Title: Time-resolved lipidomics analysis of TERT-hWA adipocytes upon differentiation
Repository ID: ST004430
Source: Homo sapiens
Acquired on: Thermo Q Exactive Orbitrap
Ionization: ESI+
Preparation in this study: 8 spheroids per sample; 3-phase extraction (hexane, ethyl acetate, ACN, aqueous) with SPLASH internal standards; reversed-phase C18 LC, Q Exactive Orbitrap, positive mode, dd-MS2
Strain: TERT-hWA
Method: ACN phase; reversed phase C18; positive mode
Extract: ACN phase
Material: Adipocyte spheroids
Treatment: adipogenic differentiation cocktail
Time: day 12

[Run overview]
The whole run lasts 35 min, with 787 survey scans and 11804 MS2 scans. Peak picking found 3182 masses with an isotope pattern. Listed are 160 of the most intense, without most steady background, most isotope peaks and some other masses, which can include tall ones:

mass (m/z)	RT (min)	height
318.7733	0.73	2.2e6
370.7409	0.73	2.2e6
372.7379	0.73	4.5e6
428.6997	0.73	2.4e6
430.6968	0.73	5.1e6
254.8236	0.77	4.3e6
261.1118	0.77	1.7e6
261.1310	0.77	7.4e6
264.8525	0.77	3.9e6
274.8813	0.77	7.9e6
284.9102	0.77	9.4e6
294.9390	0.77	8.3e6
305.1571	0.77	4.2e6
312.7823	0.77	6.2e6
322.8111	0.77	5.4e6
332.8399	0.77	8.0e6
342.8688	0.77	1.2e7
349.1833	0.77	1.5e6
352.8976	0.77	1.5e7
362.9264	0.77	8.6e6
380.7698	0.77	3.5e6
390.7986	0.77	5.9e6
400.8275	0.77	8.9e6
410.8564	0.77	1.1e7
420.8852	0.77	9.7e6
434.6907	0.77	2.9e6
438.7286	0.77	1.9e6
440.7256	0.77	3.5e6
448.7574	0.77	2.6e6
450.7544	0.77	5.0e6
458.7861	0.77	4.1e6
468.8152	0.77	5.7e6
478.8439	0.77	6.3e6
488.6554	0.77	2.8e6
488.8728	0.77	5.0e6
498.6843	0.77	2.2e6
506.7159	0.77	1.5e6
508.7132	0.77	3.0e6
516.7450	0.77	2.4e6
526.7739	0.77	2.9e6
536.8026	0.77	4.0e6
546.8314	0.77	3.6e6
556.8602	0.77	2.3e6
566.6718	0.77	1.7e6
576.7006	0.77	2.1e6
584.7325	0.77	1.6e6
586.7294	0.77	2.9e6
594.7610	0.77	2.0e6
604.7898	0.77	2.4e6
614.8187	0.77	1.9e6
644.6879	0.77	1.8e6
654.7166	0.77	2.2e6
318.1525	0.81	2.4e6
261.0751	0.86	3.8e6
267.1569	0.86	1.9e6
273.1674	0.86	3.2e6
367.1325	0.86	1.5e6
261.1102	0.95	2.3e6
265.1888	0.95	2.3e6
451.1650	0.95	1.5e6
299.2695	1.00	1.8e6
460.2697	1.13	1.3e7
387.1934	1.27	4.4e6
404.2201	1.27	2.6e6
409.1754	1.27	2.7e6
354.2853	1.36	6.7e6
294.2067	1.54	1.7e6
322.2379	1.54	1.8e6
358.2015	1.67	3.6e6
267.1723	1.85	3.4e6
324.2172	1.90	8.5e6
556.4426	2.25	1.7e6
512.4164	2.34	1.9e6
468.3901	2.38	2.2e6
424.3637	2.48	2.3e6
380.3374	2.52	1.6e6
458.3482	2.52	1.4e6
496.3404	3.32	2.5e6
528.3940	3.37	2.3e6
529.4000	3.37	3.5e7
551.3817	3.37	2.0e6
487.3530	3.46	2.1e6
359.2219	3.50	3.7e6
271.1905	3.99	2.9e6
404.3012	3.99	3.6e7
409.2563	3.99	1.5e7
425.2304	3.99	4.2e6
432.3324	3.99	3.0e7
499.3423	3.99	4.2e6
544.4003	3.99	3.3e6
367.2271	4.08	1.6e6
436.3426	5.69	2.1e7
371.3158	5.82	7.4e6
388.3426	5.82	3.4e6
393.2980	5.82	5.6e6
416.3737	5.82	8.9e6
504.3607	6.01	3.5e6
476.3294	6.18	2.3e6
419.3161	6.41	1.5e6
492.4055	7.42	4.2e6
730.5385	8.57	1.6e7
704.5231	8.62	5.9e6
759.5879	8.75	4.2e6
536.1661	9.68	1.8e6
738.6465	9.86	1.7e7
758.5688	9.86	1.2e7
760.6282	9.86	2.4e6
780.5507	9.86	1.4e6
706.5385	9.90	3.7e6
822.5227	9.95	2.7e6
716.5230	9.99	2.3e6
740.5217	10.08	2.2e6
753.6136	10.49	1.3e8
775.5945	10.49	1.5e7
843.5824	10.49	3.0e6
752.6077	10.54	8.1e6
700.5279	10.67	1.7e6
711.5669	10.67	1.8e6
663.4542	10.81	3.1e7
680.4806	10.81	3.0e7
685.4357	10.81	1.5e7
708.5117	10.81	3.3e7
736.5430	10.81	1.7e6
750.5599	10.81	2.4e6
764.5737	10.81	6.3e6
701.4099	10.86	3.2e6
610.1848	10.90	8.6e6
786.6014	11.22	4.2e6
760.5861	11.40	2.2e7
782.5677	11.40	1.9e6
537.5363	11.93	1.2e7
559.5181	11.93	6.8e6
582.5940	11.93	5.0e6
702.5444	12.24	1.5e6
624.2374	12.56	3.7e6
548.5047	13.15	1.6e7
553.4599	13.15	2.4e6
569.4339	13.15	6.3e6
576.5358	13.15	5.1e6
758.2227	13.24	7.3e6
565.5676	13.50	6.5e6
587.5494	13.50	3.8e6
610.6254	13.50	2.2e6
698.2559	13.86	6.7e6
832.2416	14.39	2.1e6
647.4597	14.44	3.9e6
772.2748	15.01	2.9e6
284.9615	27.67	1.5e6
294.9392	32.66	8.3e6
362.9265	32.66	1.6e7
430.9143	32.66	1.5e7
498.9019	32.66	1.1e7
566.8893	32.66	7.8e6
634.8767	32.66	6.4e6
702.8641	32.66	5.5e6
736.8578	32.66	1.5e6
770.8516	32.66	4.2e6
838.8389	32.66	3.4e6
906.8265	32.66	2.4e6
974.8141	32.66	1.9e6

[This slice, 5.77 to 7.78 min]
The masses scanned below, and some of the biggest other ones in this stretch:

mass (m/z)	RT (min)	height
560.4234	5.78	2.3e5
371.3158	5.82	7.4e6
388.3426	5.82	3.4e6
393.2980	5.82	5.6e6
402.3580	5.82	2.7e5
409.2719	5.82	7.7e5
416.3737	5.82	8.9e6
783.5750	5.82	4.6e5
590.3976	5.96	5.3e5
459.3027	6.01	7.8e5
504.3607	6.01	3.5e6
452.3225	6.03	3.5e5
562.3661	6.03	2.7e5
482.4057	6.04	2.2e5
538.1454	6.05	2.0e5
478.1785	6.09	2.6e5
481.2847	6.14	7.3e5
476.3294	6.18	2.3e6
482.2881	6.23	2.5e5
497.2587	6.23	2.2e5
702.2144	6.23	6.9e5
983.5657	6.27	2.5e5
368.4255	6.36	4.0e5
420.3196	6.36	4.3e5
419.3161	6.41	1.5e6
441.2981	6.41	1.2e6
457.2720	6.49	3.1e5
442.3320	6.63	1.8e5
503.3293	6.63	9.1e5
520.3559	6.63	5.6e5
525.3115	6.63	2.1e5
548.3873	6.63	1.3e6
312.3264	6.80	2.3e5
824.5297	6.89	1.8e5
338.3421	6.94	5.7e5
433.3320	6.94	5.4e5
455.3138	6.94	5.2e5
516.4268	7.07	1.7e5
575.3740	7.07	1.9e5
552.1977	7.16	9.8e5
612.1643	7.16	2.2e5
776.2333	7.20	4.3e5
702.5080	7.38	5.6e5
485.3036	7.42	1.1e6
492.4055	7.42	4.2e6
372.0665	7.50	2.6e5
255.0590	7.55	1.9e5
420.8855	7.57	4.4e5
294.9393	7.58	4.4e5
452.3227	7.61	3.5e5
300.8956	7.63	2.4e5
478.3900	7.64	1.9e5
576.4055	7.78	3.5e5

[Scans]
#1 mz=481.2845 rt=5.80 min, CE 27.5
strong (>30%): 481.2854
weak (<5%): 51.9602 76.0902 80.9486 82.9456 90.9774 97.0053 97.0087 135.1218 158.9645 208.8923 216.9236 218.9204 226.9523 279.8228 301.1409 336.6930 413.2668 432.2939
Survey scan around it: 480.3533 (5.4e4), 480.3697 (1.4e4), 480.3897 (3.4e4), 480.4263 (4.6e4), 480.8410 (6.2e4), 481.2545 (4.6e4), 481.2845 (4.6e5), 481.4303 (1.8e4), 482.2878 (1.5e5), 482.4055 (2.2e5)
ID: Tentative composition C28H43NaO3P+. Another ion of the same compound would help confirm this.

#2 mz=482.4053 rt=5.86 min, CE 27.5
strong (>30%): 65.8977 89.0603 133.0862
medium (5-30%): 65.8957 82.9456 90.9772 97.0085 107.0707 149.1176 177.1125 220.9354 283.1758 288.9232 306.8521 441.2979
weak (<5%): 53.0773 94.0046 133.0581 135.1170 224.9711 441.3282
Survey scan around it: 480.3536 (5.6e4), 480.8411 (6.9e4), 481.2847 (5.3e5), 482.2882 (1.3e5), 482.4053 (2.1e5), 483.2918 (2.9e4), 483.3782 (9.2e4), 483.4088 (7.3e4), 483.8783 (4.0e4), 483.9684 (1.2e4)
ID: Likely formula C25H52O7 ([M+NH4]+, ion C25H56NO7+). (p = 0.86). Likely class: Organooxygen compounds.
Peak formulas, by exact mass:
m/z 107.0707 C4H11O3+
m/z 135.1170 C10H15+
m/z 149.1176 C7H17O3+
m/z 283.1758 C12H27O7+
Candidates for C25H52O7 [M+NH4]+, with the chance of each:
CCCCCCCCCCCCCOCCOCCOCCOCCOCCOCCO, p=0.27
CCCCCCCCCCCC(C)OCCOCCOCCOCCOCCOCCO (in silico), p=0.08
something else, p=0.65

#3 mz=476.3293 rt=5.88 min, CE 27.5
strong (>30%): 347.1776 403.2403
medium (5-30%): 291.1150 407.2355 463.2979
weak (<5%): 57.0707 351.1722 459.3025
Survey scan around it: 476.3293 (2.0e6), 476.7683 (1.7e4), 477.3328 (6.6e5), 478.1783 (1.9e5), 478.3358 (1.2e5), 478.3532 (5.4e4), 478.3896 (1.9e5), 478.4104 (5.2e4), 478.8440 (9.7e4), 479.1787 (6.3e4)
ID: Comes out with scan 1, and the two masses fit one molecule, C28H43O3P, as [M+Na]+ there and [M+NH4]+ here. [M+NH4]+ of C28H43O3P; best candidate, uncertain: bis(2,4-ditert-butylphenyl) hydrogen phosphite, CC(C)(C)c1ccc(OP(O)Oc2ccc(C(C)(C)C)cc2C(C)(C)C)c(C(C)(C)C)c1. (p = 0.57). Likely class: Benzene and substituted derivatives.
Peak formulas, by exact mass:
m/z 291.1150 C16H20O3P+
m/z 347.1776 C20H28O3P+
m/z 403.2403 C24H36O3P+ (C4H11N lost)
m/z 459.3025 C28H44O3P+ (NH3 lost)
Candidates for C28H43O3P [M+NH4]+, with the chance of each:
bis(2,4-ditert-butylphenyl) hydrogen phosphite, CC(C)(C)c1ccc(OP(O)Oc2ccc(C(C)(C)C)cc2C(C)(C)C)c(C(C)(C)C)c1, p=0.57
something else, p=0.43

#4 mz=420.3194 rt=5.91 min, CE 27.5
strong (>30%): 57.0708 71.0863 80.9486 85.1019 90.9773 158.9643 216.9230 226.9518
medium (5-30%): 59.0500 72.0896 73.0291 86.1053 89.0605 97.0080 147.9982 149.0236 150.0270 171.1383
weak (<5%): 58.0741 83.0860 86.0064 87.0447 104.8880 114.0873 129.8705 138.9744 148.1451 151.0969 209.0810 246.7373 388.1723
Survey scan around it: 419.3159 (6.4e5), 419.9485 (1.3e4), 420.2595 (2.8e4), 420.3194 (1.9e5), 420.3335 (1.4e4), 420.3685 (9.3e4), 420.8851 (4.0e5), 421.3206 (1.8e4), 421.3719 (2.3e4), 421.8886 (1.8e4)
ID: Composition C26H43O4+; not identified further. The selected precursor is its M+1 isotope peak.

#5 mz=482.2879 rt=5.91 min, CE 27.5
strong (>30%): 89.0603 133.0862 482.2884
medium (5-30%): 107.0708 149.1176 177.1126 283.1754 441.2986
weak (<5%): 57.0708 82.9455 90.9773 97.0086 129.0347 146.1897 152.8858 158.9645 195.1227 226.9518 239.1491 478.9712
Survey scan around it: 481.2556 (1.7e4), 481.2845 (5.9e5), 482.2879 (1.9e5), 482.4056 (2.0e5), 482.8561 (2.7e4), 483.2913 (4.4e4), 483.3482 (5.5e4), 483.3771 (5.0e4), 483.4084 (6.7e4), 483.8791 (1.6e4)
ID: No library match. Formula: undetermined. Low-mass fragments fit 149.1176 C7H17O3+, 133.0862 C6H13O3+, 107.0708 C4H11O3+, 89.0603 C4H9O2+. Possible markers: 133.0862 (polyethylene glycol unit), 89.0603 (polyethylene glycol unit). The spectrum may be mixed.

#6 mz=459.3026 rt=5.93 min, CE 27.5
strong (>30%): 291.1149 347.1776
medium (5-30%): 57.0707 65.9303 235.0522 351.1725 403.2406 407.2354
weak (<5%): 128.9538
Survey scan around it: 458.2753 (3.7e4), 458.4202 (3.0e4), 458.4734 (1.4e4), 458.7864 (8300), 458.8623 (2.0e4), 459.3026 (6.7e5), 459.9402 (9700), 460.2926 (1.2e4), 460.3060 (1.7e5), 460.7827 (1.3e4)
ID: [M+H]+ of C28H43O3P; best candidate, uncertain: bis(2,4-ditert-butylphenyl) hydrogen phosphite, CC(C)(C)c1ccc(OP(O)Oc2ccc(C(C)(C)C)cc2C(C)(C)C)c(C(C)(C)C)c1. (p = 0.60). Likely class: Benzene and substituted derivatives.
Peak formulas, by exact mass:
m/z 57.0707 C4H9+
m/z 235.0522 C12H12O3P+
m/z 291.1149 C16H20O3P+
m/z 347.1776 C20H28O3P+
m/z 403.2406 C24H36O3P+ (C4H8 lost)
Candidates for C28H43O3P [M+H]+, with the chance of each:
bis(2,4-ditert-butylphenyl) hydrogen phosphite, CC(C)(C)c1ccc(OP(O)Oc2ccc(C(C)(C)C)cc2C(C)(C)C)c(C(C)(C)C)c1, p=0.60
something else, p=0.40

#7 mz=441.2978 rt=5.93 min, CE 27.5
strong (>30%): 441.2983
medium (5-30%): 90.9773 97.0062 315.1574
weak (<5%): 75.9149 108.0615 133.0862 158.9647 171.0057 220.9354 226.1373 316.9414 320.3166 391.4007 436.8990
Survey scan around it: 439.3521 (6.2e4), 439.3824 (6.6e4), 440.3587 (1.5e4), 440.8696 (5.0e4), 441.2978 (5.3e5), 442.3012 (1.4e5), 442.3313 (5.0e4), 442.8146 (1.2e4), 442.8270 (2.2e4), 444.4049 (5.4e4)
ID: [M+Na]+ of C26H42O4; probably Diisononyl phthalate, CC(C)CCCCCCOC(=O)c1ccccc1C(=O)OCCCCCCC(C)C or a near isomer.

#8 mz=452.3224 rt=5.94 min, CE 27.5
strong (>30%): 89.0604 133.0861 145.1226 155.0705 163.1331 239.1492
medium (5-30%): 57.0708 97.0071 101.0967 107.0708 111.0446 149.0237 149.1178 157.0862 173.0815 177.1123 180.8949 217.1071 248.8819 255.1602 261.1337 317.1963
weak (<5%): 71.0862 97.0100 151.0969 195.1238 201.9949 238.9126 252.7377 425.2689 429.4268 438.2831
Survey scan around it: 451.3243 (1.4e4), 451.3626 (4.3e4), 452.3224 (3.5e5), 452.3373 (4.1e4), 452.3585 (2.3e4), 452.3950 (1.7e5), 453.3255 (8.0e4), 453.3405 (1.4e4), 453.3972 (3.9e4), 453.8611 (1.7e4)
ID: Likely Bis[2-(2-butoxyethoxy)ethyl] hexandioate, CCCCOCCOCCOC(=O)CCCCC(=O)OCCOCCOCCCC (C22H42O8, [M+NH4]+). (p = 0.71).
Peak formulas, by exact mass:
m/z 57.0708 C4H9+
m/z 71.0862 C5H11+
m/z 89.0604 C4H9O2+
m/z 101.0967 C6H13O+
m/z 107.0708 C4H11O3+
m/z 111.0446 C6H7O2+
m/z 133.0861 C6H13O3+
m/z 145.1226 C8H17O2+
m/z 149.0237 C8H5O3+
m/z 149.1178 C7H17O3+
m/z 151.0969 C6H15O4+
m/z 155.0705 C8H11O3+
m/z 157.0862 C8H13O3+
m/z 163.1331 C8H19O3+
m/z 173.0815 C8H13O4+
m/z 177.1123 C8H17O4+
m/z 195.1238 C8H19O5+
m/z 217.1071 C10H17O5+
m/z 239.1492 C10H23O6+
Candidates for C22H42O8 [M+NH4]+, with the chance of each:
Bis[2-(2-butoxyethoxy)ethyl] hexandioate, CCCCOCCOCCOC(=O)CCCCC(=O)OCCOCCOCCCC, p=0.71
something else, p=0.29

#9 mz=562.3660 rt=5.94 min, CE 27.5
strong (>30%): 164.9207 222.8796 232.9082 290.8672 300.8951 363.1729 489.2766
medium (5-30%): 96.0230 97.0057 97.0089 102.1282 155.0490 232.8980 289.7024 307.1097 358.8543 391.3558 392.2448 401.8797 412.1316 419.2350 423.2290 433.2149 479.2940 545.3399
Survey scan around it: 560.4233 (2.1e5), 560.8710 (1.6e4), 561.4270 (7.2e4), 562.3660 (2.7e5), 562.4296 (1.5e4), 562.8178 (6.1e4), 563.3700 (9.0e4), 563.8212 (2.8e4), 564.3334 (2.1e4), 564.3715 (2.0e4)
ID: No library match. Formula: undetermined. Losses from the precursor: NH3 to 545.3399. Low-mass fragments fit 102.1282 C6H16N+.

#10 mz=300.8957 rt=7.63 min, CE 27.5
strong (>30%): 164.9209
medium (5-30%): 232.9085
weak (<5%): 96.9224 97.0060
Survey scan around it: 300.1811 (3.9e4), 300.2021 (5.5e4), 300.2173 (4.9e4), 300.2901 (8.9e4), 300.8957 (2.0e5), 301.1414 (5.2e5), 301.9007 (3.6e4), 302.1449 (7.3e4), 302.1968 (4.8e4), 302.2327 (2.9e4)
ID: Likely inorganic or metal-containing ion. (p = 0.80) The spectrum may be mixed.

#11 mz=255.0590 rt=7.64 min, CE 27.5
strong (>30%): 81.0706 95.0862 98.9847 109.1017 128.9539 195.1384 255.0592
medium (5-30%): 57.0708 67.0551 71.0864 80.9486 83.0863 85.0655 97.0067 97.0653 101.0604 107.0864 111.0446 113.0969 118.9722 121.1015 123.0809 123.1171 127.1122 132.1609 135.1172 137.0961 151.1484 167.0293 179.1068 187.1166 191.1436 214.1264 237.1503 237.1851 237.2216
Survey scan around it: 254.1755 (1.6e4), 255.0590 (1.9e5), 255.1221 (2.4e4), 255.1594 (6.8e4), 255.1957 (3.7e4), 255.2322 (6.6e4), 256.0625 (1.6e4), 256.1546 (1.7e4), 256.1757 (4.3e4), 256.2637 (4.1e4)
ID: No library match. Formula: undetermined. Low-mass fragments fit 101.0604 C5H9O2+. The spectrum may be mixed.

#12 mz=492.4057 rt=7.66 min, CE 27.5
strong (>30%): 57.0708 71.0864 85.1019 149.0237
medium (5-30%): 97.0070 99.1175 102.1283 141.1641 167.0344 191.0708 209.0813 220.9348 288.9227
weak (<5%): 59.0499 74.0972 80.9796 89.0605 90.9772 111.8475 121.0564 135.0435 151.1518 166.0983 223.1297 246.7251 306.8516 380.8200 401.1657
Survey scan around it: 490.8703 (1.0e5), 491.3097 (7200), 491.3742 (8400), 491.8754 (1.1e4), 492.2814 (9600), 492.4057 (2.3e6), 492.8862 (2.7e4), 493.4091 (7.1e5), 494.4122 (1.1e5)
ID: Tentative composition C30H54NO4+. (p = 0.72). Likely class: Benzene and substituted derivatives.
Peak formulas, by exact mass:
m/z 57.0708 C4H9+
m/z 71.0864 C5H11+
m/z 85.1019 C6H13+
m/z 99.1175 C7H15+
m/z 141.1641 C10H21+
m/z 149.0237 C8H5O3+
m/z 167.0344 C8H7O4+
m/z 191.0708 C11H11O3+
m/z 209.0813 C11H13O4+

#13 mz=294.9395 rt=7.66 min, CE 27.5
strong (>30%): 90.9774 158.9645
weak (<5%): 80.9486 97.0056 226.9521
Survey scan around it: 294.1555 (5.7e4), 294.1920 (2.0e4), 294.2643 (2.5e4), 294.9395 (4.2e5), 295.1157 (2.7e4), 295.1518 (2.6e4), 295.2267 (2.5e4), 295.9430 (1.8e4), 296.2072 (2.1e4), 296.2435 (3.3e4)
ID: Likely salt cluster ion. (p = 0.80)

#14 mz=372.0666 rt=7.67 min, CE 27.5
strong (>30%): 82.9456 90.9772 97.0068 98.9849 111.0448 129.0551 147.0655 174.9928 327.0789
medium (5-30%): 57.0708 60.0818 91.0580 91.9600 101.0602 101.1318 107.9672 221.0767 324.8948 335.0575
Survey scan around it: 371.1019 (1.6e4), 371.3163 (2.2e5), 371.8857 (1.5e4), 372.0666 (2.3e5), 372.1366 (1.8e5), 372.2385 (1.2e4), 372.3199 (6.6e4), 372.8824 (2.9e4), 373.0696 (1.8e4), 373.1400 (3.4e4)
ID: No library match. Formula: undetermined. Low-mass fragments fit 147.0655 C6H11O4+, 129.0551 C6H9O3+, 111.0448 C6H7O2+, 101.0602 C5H9O2+. The spectrum may be mixed.

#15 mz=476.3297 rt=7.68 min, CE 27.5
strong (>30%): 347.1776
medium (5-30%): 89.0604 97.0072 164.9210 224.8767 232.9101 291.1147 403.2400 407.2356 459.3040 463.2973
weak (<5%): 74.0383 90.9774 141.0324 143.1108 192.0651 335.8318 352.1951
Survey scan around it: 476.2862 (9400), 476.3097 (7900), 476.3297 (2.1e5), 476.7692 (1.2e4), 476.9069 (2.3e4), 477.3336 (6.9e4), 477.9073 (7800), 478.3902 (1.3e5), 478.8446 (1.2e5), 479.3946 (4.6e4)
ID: This mass peaks at the same time as that of scan 1, and together they fit one molecule, C28H43O3P, as [M+Na]+ there and [M+NH4]+ here. [M+NH4]+ of C28H43O3P; best candidate, uncertain: bis(2,4-ditert-butylphenyl) hydrogen phosphite, CC(C)(C)c1ccc(OP(O)Oc2ccc(C(C)(C)C)cc2C(C)(C)C)c(C(C)(C)C)c1. (p = 0.55). Likely class: Benzene and substituted derivatives.
Peak formulas, by exact mass:
m/z 291.1147 C16H20O3P+
m/z 347.1776 C20H28O3P+
m/z 403.2400 C24H36O3P+ (C4H11N lost)
m/z 459.3040 C28H44O3P+ (NH3 lost)
Candidates for C28H43O3P [M+NH4]+, with the chance of each:
bis(2,4-ditert-butylphenyl) hydrogen phosphite, CC(C)(C)c1ccc(OP(O)Oc2ccc(C(C)(C)C)cc2C(C)(C)C)c(C(C)(C)C)c1, p=0.55
something else, p=0.45

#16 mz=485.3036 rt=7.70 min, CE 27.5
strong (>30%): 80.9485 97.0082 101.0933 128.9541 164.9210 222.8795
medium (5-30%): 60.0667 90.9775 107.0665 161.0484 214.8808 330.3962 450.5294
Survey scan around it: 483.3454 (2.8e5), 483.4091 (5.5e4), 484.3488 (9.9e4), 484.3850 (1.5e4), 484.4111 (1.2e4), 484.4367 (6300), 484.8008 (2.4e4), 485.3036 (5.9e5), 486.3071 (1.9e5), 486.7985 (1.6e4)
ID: Tentative composition C28H46KO4+. Another ion of the same compound would help confirm this. Some main peaks are unassigned, so the spectrum may be mixed.

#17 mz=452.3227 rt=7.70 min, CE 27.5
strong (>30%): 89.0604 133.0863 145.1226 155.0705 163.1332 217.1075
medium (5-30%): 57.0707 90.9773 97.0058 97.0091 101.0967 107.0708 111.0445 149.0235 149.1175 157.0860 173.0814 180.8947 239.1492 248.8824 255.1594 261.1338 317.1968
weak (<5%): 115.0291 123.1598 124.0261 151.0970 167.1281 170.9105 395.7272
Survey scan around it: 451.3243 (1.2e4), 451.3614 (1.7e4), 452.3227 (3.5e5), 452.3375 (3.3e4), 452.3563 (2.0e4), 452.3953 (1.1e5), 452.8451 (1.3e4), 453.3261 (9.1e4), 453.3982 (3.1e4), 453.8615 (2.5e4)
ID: Likely Bis[2-(2-butoxyethoxy)ethyl] hexandioate, CCCCOCCOCCOC(=O)CCCCC(=O)OCCOCCOCCCC (C22H42O8, [M+NH4]+). (p = 0.71).
Peak formulas, by exact mass:
m/z 57.0707 C4H9+
m/z 89.0604 C4H9O2+
m/z 101.0967 C6H13O+
m/z 107.0708 C4H11O3+
m/z 111.0445 C6H7O2+
m/z 133.0863 C6H13O3+
m/z 145.1226 C8H17O2+
m/z 149.0235 C8H5O3+
m/z 149.1175 C7H17O3+
m/z 151.0970 C6H15O4+
m/z 155.0705 C8H11O3+
m/z 157.0860 C8H13O3+
m/z 163.1332 C8H19O3+
m/z 173.0814 C8H13O4+
m/z 217.1075 C10H17O5+
m/z 239.1492 C10H23O6+
Candidates for C22H42O8 [M+NH4]+, with the chance of each:
Bis[2-(2-butoxyethoxy)ethyl] hexandioate, CCCCOCCOCCOC(=O)CCCCC(=O)OCCOCCOCCCC, p=0.71
something else, p=0.29

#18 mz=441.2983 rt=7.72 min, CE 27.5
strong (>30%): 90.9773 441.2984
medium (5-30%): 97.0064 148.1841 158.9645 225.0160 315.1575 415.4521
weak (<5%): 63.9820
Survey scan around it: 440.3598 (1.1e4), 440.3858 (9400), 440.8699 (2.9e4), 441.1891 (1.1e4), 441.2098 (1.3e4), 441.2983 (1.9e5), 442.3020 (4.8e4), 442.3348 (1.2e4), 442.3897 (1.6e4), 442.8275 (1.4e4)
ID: Composition C26H42NaO4+; not identified further.

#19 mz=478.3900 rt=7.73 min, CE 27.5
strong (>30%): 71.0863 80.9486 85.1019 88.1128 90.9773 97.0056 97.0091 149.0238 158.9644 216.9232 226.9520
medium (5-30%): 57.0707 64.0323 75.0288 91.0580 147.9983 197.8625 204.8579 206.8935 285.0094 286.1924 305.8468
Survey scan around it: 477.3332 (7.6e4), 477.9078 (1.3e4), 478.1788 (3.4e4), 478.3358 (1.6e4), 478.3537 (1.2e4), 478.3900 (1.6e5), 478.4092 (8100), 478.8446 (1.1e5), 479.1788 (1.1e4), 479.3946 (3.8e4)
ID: Tentative composition C29H52NO4+. This scan alone may not settle the call. Some main peaks are unassigned, so the spectrum may be mixed. The spectrum may be mixed.

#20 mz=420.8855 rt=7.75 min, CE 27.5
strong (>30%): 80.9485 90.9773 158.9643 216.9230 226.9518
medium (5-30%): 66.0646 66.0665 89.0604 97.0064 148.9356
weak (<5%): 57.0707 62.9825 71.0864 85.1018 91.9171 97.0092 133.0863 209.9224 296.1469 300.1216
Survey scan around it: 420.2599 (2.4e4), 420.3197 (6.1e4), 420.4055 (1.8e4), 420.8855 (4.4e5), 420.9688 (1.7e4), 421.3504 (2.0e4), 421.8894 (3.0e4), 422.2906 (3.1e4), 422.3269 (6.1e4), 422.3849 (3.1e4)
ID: Likely inorganic or metal-containing ion. (p = 0.80)

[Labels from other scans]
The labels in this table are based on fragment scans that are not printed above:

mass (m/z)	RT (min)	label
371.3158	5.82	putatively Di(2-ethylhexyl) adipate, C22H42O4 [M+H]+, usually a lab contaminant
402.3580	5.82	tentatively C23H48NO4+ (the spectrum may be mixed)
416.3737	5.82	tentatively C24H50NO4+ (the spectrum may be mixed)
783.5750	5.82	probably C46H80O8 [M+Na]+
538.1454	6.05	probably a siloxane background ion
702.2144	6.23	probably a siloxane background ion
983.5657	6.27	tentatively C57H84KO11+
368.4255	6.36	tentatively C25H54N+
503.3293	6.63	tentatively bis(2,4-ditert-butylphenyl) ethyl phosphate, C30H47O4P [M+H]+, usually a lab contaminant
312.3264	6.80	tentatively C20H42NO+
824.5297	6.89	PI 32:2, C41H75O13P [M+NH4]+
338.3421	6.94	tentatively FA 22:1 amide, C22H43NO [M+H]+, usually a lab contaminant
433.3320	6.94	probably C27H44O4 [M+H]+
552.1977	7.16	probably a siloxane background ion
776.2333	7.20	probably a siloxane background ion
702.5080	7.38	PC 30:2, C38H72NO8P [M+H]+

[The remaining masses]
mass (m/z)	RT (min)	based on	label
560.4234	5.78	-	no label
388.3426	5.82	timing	probably [M+NH4]+ of the molecule that gives 371.3158 (putatively Di(2-ethylhexyl) adipate), usually a lab contaminant
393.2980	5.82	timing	probably [M+Na]+ of the molecule that gives 371.3158 (putatively Di(2-ethylhexyl) adipate), usually a lab contaminant
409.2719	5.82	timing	probably [M+K]+ of the molecule that gives 371.3158 (putatively Di(2-ethylhexyl) adipate), usually a lab contaminant
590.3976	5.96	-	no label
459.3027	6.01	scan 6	tentatively bis(2,4-ditert-butylphenyl) hydrogen phosphite, C28H43O3P [M+H]+, usually a lab contaminant
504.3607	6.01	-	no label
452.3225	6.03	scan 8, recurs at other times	likely Bis[2-(2-butoxyethoxy)ethyl] hexandioate, C22H42O8 [M+NH4]+, usually a lab contaminant (perhaps background, or a peak's tail)
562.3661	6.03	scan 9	no label
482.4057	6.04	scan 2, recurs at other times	probably C25H52O7 [M+NH4]+ (perhaps background, or a peak's tail)
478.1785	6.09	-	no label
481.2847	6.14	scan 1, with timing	probably [M+Na]+ of the molecule that gives 476.3294 (C28H43O3P), usually a lab contaminant
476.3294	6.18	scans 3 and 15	tentatively bis(2,4-ditert-butylphenyl) hydrogen phosphite, C28H43O3P [M+NH4]+, usually a lab contaminant
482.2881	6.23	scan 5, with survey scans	probably an isotope peak of 481.2847
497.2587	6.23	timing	probably [M+K]+ of the molecule that gives 476.3294 (C28H43O3P), usually a lab contaminant
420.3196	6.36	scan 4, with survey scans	probably an isotope peak of 419.3161
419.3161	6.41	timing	probably [M+H]+ of the molecule that gives 441.2981 (likely Diisononyl phthalate or an isomer), usually a lab contaminant
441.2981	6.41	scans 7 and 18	likely Diisononyl phthalate or an isomer, C26H42O4 [M+Na]+, usually a lab contaminant
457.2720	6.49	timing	probably [M+K]+ of the molecule that gives 441.2981 (likely Diisononyl phthalate or an isomer), usually a lab contaminant
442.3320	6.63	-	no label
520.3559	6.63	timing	probably [M+NH4]+ of the molecule that gives 503.3293 (tentatively bis(2,4-ditert-butylphenyl) ethyl phosphate), usually a lab contaminant
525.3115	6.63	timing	probably [M+Na]+ of the molecule that gives 503.3293 (tentatively bis(2,4-ditert-butylphenyl) ethyl phosphate), usually a lab contaminant
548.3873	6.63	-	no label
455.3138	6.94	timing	probably [M+Na]+ of the molecule that gives 433.3320 (C27H44O4)
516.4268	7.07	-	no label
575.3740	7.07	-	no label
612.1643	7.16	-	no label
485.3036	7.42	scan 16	tentatively C28H46KO4+ (the spectrum may be mixed)
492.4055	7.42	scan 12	tentatively C30H54NO4+
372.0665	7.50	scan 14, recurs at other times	no label (perhaps background, or a peak's tail)
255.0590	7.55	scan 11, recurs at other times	no label (perhaps background, or a peak's tail)
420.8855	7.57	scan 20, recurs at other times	probably an inorganic or metal-containing ion (perhaps background, or a peak's tail)
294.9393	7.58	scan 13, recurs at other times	probably a salt cluster ion (perhaps background, or a peak's tail)
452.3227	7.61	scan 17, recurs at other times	likely Bis[2-(2-butoxyethoxy)ethyl] hexandioate, C22H42O8 [M+NH4]+, usually a lab contaminant (perhaps background, or a peak's tail)
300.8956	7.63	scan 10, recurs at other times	probably an inorganic or metal-containing ion (perhaps background, or a peak's tail)
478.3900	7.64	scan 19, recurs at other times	tentatively C29H52NO4+ (the spectrum may be mixed) (perhaps background, or a peak's tail)
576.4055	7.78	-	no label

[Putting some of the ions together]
- At 5.82 min, 4 masses probably come from one molecule, putatively Di(2-ethylhexyl) adipate (C22H42O4), usually a lab contaminant: 371.3158 [M+H]+, 393.2980 [M+Na]+, 388.3426 [M+NH4]+ and 409.2719 [M+K]+.
- At 6.18 min, 3 masses probably come from one molecule, tentatively bis(2,4-ditert-butylphenyl) hydrogen phosphite (C28H43O3P), usually a lab contaminant: 476.3294 [M+NH4]+, 481.2847 [M+Na]+ and 497.2587 [M+K]+.
- At 6.41 min, 3 masses probably come from one molecule, likely Diisononyl phthalate or an isomer (C26H42O4), usually a lab contaminant: 441.2981 [M+Na]+, 419.3161 [M+H]+ and 457.2720 [M+K]+.
- At 6.63 min, 3 masses probably come from one molecule, tentatively bis(2,4-ditert-butylphenyl) ethyl phosphate (C30H47O4P), usually a lab contaminant: 503.3293 [M+H]+, 525.3115 [M+Na]+ and 520.3559 [M+NH4]+.
- At 6.94 min, 2 masses probably come from one molecule, C27H44O4: 433.3320 [M+H]+ and 455.3138 [M+Na]+.